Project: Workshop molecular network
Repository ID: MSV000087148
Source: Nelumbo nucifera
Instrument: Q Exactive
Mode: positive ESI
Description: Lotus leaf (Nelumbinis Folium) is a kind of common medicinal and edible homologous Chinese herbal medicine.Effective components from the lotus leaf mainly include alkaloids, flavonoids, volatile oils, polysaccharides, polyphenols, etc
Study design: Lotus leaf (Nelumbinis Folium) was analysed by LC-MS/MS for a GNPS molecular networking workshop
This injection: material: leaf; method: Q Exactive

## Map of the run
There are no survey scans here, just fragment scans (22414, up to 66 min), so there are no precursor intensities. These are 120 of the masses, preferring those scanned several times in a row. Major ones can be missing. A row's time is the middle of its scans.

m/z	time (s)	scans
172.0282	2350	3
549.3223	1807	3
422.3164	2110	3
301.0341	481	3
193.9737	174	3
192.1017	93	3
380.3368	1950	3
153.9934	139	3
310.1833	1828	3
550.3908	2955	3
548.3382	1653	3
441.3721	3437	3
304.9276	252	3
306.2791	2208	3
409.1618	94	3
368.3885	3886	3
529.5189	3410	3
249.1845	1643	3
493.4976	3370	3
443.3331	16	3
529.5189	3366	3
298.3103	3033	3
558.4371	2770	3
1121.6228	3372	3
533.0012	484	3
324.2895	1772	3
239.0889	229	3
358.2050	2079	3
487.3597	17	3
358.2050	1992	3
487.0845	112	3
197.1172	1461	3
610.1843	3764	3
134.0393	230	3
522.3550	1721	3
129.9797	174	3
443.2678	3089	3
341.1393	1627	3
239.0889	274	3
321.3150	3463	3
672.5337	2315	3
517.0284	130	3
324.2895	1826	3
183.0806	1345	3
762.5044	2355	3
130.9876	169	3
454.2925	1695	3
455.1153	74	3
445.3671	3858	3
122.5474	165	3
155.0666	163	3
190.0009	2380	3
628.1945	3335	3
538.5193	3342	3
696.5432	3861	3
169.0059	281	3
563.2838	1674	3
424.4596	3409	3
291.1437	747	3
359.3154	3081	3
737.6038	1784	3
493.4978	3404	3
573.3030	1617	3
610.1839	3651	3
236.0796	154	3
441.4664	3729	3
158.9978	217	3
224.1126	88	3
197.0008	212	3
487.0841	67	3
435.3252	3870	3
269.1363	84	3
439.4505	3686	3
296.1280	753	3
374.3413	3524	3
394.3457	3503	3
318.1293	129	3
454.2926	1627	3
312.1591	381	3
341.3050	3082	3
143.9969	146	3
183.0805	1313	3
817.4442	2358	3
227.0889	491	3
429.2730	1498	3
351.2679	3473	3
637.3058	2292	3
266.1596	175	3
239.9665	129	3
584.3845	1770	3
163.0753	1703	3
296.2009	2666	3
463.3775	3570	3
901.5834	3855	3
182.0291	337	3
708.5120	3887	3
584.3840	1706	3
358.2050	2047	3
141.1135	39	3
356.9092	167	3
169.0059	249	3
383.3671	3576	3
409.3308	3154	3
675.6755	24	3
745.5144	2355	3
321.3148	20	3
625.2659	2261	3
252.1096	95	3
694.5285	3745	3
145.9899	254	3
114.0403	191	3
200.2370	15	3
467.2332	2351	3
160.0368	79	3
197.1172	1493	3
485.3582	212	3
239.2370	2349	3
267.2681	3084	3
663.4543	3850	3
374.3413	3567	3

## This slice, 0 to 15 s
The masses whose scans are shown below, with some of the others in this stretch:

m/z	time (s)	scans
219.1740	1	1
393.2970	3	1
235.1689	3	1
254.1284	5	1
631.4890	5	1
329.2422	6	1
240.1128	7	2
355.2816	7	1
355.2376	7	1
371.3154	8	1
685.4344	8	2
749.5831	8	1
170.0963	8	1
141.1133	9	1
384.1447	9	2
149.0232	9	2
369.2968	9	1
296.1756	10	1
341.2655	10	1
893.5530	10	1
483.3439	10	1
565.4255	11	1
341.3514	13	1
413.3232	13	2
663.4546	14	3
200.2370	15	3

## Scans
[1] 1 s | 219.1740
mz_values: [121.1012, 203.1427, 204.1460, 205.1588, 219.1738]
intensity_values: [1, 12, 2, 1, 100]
Ion C15H23O+, likely [M+H]+ of C15H22O; structure open. Estimated probability 0.79.
Peaks: 121.1012: C9H13+ (C6H10O lost); 203.1427: C14H19O+ (CH4 lost); 205.1588: C14H21O+ (CH2 lost); 219.1738: precursor
Chance of each structure for C15H22O [M+H]+: 2,2,3,4,5,6,7-heptamethyl-4H-1-benzofuran, CC1=C2OC(C)(C)C(C)=C2C(C)C(C)=C1C: 8%; C=C1C(O)CC2C3C(C(C)C)C=CC2(C)C13 (in silico): 7%; 3,4,4a,8,8-pentamethyl-6,7-dihydro-5H-naphthalen-2-one, CC1=C(C)C2(C)CCCC(C)(C)C2=CC1=O: 7%; something else: 78%

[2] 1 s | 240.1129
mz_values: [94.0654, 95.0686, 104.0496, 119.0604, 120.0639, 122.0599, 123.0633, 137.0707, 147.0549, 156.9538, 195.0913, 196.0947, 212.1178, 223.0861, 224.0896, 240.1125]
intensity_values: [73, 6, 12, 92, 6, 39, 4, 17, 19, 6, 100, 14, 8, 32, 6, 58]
Ion C14H14N3O+, likely [M+H]+ of C14H13N3O; structure open. Estimated probability 0.92.
Peaks: 94.0654: C6H8N+; 104.0496: C7H6N+; 119.0604: C7H7N2+; 122.0599: C7H8NO+; 137.0707: C7H9N2O+; 147.0549: C8H7N2O+ (C6H7N lost); 195.0913: C13H11N2+ (CH3NO lost); 212.1178: C13H14N3+ (CO lost); 223.0861: C14H11N2O+ (NH3 lost); 240.1125: precursor

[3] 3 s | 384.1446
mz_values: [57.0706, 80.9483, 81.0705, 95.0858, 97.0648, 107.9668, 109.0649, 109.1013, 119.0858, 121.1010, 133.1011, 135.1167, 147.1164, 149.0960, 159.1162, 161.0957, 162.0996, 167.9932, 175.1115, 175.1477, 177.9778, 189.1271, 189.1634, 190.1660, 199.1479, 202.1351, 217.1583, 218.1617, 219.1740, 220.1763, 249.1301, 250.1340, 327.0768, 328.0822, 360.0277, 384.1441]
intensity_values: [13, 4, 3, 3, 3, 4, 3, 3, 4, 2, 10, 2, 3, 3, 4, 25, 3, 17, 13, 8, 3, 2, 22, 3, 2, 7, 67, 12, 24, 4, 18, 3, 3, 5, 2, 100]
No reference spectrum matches. No confident formula. By mass alone: 133.1011 C10H13+, 119.0858 C9H11+.

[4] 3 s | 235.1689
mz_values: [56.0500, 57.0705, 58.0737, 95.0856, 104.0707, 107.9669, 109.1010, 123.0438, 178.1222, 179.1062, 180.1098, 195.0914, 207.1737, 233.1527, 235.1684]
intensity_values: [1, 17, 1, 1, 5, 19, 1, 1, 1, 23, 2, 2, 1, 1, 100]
Ion C15H23O2+, likely [M+H]+ of C15H22O2; structure open. Estimated probability 0.91.
Peaks: 57.0705: C4H9+; 109.1010: C8H13+; 179.1062: C11H15O2+ (C4H8 lost); 235.1684: precursor
Chance of each structure for C15H22O2 [M+H]+: 3,5-Ditert-butyl-4-hydroxybenzaldehyde, CC(C)(C)c1cc(C=O)cc(C(C)(C)C)c1O: 43%; 3,5-Di-tert-butylsalicylaldehyde, CC(C)(C)c1cc(C=O)c(O)c(C(C)(C)C)c1: 9%; Petasol, C=C(C)C1CC2(C)C(=CC1=O)CCC(O)C2C: 9%; something else: 39%

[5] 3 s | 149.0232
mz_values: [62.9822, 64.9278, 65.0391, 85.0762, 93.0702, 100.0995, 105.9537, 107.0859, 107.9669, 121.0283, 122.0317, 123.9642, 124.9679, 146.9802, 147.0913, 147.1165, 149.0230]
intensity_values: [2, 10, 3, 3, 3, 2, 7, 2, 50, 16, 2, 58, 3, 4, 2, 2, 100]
Ion formula probably C8H5O3+.

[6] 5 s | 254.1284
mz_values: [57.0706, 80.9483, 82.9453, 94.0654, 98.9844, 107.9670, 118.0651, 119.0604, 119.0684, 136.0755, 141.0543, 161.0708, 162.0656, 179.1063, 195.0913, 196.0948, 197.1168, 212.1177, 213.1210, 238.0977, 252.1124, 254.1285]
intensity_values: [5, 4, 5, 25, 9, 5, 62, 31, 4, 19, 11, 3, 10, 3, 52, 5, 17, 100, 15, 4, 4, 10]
Ion C15H16N3O+, likely [M+H]+ of C15H15N3O; structure open. Estimated probability 0.92. Class: Benzene and substituted derivatives.
Peaks: 57.0706: C4H9+; 94.0654: C6H8N+; 118.0651: C8H8N+; 119.0604: C7H7N2+; 136.0755: C8H10NO+; 162.0656: C8H8N3O+ (C7H8 lost); 195.0913: C13H11N2+ (C2H5NO lost); 212.1177: C13H14N3+ (C2H2O lost); 238.0977: C14H12N3O+ (CH4 lost); 254.1285: precursor
Chance of each structure for C15H15N3O [M+H]+: N-(N,N'-diphenylcarbamimidoyl)acetamide, CC(=O)NC(=Nc1ccccc1)Nc1ccccc1: 13%; CC(=O)N(C(N)=Nc1ccccc1)c1ccccc1 (in silico): 4%; something else: 83%

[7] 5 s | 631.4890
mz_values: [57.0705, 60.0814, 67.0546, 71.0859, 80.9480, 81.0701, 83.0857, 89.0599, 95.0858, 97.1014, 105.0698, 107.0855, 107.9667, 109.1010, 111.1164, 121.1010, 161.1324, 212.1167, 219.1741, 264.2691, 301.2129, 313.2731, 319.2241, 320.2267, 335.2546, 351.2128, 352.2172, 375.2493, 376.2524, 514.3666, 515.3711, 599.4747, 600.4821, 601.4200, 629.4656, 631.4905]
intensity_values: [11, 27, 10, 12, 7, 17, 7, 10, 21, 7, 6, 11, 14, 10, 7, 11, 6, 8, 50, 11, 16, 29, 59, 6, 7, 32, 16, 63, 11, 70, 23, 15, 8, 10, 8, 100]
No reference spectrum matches. Tentative formulas, best first: C34H67N2O8+ 0.47. By mass alone: 161.1324 C12H17+, 121.1010 C9H13+, 109.1010 C8H13+, 107.0855 C8H11+, 105.0698 C8H9+, 97.1014 C7H13+, 95.0858 C7H11+, 89.0599 C4H9O2+, 83.0857 C6H11+, 81.0701 C6H9+, 71.0859 C5H11+, 67.0546 C5H7+.

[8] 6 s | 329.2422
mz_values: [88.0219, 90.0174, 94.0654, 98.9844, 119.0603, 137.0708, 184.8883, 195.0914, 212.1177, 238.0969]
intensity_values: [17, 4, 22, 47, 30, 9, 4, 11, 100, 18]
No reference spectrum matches. No confident formula. By mass alone: 119.0603 C7H7N2+, 94.0654 C6H8N+.

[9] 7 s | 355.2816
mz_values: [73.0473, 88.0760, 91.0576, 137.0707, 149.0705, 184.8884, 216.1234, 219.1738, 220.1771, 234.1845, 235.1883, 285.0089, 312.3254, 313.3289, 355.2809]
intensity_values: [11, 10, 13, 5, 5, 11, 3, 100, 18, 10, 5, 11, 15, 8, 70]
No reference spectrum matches. Tentative formulas, best first: C17H35N6O2+ 0.08. By mass alone: 137.0707 C7H9N2O+, 88.0760 C4H10NO+.

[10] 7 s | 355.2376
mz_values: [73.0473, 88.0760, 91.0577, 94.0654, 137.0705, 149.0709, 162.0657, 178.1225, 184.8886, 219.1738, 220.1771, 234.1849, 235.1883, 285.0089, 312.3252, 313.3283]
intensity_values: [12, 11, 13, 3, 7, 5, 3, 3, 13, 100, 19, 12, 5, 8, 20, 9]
[M+H]+ of C22H30N2O2; a weak lead is 1-[(3,5-ditert-butyl-4-hydroxyphenyl)methyl]-3-phenylurea, CC(C)(C)c1cc(CNC(=O)Nc2ccccc2)cc(C(C)(C)C)c1O or something close to it. Estimated probability 0.50. Class: Benzene and substituted derivatives.
Peaks: 88.0760: C4H10NO+; 137.0705: C7H9N2O+; 149.0709: C8H9N2O+; 219.1738: C15H23O+; 234.1849: C15H24NO+
Chance of each structure for C22H30N2O2 [M+H]+: 1-[(3,5-ditert-butyl-4-hydroxyphenyl)methyl]-3-phenylurea, CC(C)(C)c1cc(CNC(=O)Nc2ccccc2)cc(C(C)(C)C)c1O: 16%; something else: 84%

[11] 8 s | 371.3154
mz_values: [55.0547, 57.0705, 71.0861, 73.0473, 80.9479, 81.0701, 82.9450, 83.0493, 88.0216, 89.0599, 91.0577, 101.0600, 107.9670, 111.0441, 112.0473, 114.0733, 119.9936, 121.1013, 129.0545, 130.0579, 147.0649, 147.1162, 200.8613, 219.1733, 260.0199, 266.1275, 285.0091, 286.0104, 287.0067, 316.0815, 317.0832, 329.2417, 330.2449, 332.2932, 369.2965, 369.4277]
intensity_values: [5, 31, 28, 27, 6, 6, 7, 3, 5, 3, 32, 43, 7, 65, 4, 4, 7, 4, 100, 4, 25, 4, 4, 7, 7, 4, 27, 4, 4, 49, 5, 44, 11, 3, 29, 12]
The ion is C22H43O4+. Estimated probability 1.00.
Peaks: 55.0547: C4H7+; 57.0705: C4H9+; 71.0861: C5H11+; 81.0701: C6H9+; 101.0600: C5H9O2+; 111.0441: C6H7O2+; 129.0545: C6H9O3+; 147.0649: C6H11O4+

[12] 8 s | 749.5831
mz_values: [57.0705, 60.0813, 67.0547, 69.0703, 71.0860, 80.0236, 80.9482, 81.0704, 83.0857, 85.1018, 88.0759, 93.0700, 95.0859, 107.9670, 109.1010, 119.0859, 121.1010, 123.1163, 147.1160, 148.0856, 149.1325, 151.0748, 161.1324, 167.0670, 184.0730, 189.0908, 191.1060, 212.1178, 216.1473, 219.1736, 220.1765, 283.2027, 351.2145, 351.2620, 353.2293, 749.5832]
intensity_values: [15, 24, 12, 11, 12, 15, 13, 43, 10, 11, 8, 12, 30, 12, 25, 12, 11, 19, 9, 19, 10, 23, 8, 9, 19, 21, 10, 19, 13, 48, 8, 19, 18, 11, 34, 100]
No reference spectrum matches. No confident formula. By mass alone: 161.1324 C12H17+, 149.1325 C11H17+, 121.1010 C9H13+, 119.0859 C9H11+, 109.1010 C8H13+, 95.0859 C7H11+, 93.0700 C7H9+, 88.0759 C4H10NO+, 83.0857 C6H11+, 81.0704 C6H9+, 71.0860 C5H11+, 69.0703 C5H9+, 67.0547 C5H7+, 60.0813 C3H10N+.

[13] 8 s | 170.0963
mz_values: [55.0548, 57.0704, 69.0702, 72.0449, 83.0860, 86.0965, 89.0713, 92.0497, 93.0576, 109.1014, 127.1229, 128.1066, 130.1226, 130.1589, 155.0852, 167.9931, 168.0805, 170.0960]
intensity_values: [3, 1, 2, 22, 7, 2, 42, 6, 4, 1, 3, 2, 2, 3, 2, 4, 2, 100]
The ion is C12H12N+.

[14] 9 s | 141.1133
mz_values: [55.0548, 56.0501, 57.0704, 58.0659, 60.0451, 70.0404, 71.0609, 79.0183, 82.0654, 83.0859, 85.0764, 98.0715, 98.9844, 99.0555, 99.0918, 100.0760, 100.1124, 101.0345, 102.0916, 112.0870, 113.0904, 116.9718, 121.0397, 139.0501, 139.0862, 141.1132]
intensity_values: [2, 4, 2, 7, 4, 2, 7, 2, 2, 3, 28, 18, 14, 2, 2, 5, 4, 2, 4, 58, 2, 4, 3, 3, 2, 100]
Likely Methenamine, C1N2CN3CN1CN(C2)C3 (C6H12N4, [M+H]+). Estimated probability 0.85. Class: Diazinanes.
Peaks: 56.0501: C3H6N+ (C3H7N3 lost); 58.0659: C3H8N+ (C3H5N3 lost); 71.0609: C3H7N2+ (C3H6N2 lost); 82.0654: C5H8N+ (CH5N3 lost); 85.0764: C4H9N2+ (C2H4N2 lost); 98.0715: C4H8N3+ (C2H5N lost); 99.0918: C5H11N2+ (CH2N2 lost); 112.0870: C5H10N3+ (CH3N lost); 141.1132: precursor
Chance of each structure for C6H12N4 [M+H]+: Methenamine, C1N2CN3CN1CN(C2)C3: 85%; something else: 15%

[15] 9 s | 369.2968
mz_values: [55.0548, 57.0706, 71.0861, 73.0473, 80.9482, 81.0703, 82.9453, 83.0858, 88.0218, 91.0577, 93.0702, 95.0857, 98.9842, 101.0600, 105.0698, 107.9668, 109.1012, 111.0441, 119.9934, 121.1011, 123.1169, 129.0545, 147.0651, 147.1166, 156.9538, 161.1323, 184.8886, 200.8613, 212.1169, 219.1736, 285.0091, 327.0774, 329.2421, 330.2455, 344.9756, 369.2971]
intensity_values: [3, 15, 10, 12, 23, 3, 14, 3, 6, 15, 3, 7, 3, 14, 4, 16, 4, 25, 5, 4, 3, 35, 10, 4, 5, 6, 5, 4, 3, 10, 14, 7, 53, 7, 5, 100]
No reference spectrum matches. No confident formula. By mass alone: 161.1323 C12H17+, 147.1166 C11H15+, 147.0651 C6H11O4+, 129.0545 C6H9O3+, 123.1169 C9H15+, 121.1011 C9H13+, 111.0441 C6H7O2+, 109.1012 C8H13+, 105.0698 C8H9+, 101.0600 C5H9O2+, 95.0857 C7H11+, 93.0702 C7H9+, 83.0858 C6H11+, 81.0703 C6H9+, 71.0861 C5H11+.

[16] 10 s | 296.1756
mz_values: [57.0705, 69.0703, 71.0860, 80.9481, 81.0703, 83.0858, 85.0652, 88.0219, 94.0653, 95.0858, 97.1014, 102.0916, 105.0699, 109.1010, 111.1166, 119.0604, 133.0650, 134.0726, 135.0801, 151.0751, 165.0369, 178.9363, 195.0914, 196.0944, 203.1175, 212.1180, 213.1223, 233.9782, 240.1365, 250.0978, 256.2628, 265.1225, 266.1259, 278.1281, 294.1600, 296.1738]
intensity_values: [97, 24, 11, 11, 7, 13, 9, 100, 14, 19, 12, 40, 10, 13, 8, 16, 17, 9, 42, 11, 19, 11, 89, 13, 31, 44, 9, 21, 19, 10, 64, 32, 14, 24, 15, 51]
Ion C18H22N3O+, likely [M+H]+ of C18H21N3O; structure open. Estimated probability 0.81.
Peaks: 57.0705: C4H9+; 69.0703: C5H9+; 71.0860: C5H11+; 81.0703: C6H9+; 83.0858: C6H11+; 85.0652: C5H9O+; 94.0653: C6H8N+; 95.0858: C7H11+; 97.1014: C7H13+; 102.0916: C5H12NO+; 105.0699: C8H9+; 109.1010: C8H13+; 111.1166: C8H15+; 119.0604: C7H7N2+; 133.0650: C9H9O+; 135.0801: C9H11O+; 151.0751: C7H9N3O+•; 195.0914: C13H11N2+; 203.1175: C12H15N2O+ (C6H7N lost); 212.1180: C13H14N3+ (C5H8O lost); 296.1738: precursor
Chance of each structure for C18H21N3O [M+H]+: CC(C)(C)C(=O)NC(=Nc1ccccc1)Nc1ccccc1 (in silico): 16%; something else: 84%

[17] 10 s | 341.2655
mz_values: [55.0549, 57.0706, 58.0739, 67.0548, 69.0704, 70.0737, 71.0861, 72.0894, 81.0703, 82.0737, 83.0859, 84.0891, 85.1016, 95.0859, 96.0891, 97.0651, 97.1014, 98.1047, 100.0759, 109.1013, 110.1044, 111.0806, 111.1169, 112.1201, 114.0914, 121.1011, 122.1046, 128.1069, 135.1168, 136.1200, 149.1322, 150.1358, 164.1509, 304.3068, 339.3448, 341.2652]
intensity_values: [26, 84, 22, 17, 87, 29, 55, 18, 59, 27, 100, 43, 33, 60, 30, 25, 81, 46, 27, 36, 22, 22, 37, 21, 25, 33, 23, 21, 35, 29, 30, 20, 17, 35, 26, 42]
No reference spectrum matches. No confident formula. By mass alone: 135.1168 C10H15+, 128.1069 C7H14NO+, 121.1011 C9H13+, 114.0914 C6H12NO+, 111.1169 C8H15+, 111.0806 C7H11O+, 109.1013 C8H13+, 100.0759 C5H10NO+, 97.1014 C7H13+, 97.0651 C6H9O+, 95.0859 C7H11+, 85.1016 C6H13+, 83.0859 C6H11+, 81.0703 C6H9+, 71.0861 C5H11+, 69.0704 C5H9+.

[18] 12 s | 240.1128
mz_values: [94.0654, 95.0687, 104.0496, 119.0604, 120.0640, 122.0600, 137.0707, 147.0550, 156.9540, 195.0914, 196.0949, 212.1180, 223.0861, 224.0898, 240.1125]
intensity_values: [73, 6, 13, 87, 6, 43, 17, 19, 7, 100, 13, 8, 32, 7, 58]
The ion is C14H14N3O+. Estimated probability 0.99.
Peaks: 94.0654: C6H8N+; 104.0496: C7H6N+; 119.0604: C7H7N2+; 122.0600: C7H8NO+; 137.0707: C7H9N2O+; 147.0550: C8H7N2O+ (C6H7N lost); 195.0914: C13H11N2+ (CH3NO lost); 212.1180: C13H14N3+ (CO lost); 223.0861: C14H11N2O+ (NH3 lost); 240.1125: precursor

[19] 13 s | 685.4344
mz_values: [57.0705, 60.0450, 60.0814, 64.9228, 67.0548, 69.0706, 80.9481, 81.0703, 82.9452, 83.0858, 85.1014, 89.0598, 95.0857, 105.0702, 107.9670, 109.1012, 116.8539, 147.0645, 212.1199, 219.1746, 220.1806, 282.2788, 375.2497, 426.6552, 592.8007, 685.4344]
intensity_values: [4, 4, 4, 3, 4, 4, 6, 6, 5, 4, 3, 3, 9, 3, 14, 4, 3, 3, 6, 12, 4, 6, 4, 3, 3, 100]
Ion formula probably C42H63NaO4P+. Another ion of the same compound would help confirm this.

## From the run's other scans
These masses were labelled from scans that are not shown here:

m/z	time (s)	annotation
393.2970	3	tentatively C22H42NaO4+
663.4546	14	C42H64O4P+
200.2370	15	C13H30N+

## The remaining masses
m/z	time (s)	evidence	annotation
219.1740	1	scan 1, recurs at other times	probably C15H22O [M+H]+ (perhaps background, or a peak's tail)
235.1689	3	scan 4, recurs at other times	probably C15H22O2 [M+H]+ (perhaps background, or a peak's tail)
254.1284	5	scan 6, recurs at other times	probably C15H15N3O [M+H]+ (perhaps background, or a peak's tail)
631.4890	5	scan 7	not assigned
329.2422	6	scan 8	not assigned
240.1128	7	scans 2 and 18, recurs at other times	probably C14H13N3O [M+H]+ (perhaps background, or a peak's tail)
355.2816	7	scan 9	not assigned
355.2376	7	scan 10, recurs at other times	tentatively 1-[(3,5-ditert-butyl-4-hydroxyphenyl)methyl]-3-phenylurea or an isomer, C22H30N2O2 [M+H]+ (perhaps background, or a peak's tail)
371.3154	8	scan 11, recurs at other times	C22H43O4+ (perhaps background, or a peak's tail)
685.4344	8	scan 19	tentatively C42H63NaO4P+
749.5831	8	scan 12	not assigned
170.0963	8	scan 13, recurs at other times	probably C12H12N+ (perhaps background, or a peak's tail)
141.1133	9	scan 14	likely Methenamine, C6H12N4 [M+H]+, usually a lab contaminant
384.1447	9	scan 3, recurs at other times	not assigned (perhaps background, or a peak's tail)
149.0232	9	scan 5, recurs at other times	tentatively C8H5O3+ (perhaps background, or a peak's tail)
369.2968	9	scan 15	not assigned
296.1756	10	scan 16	probably C18H21N3O [M+H]+
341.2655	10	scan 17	not assigned
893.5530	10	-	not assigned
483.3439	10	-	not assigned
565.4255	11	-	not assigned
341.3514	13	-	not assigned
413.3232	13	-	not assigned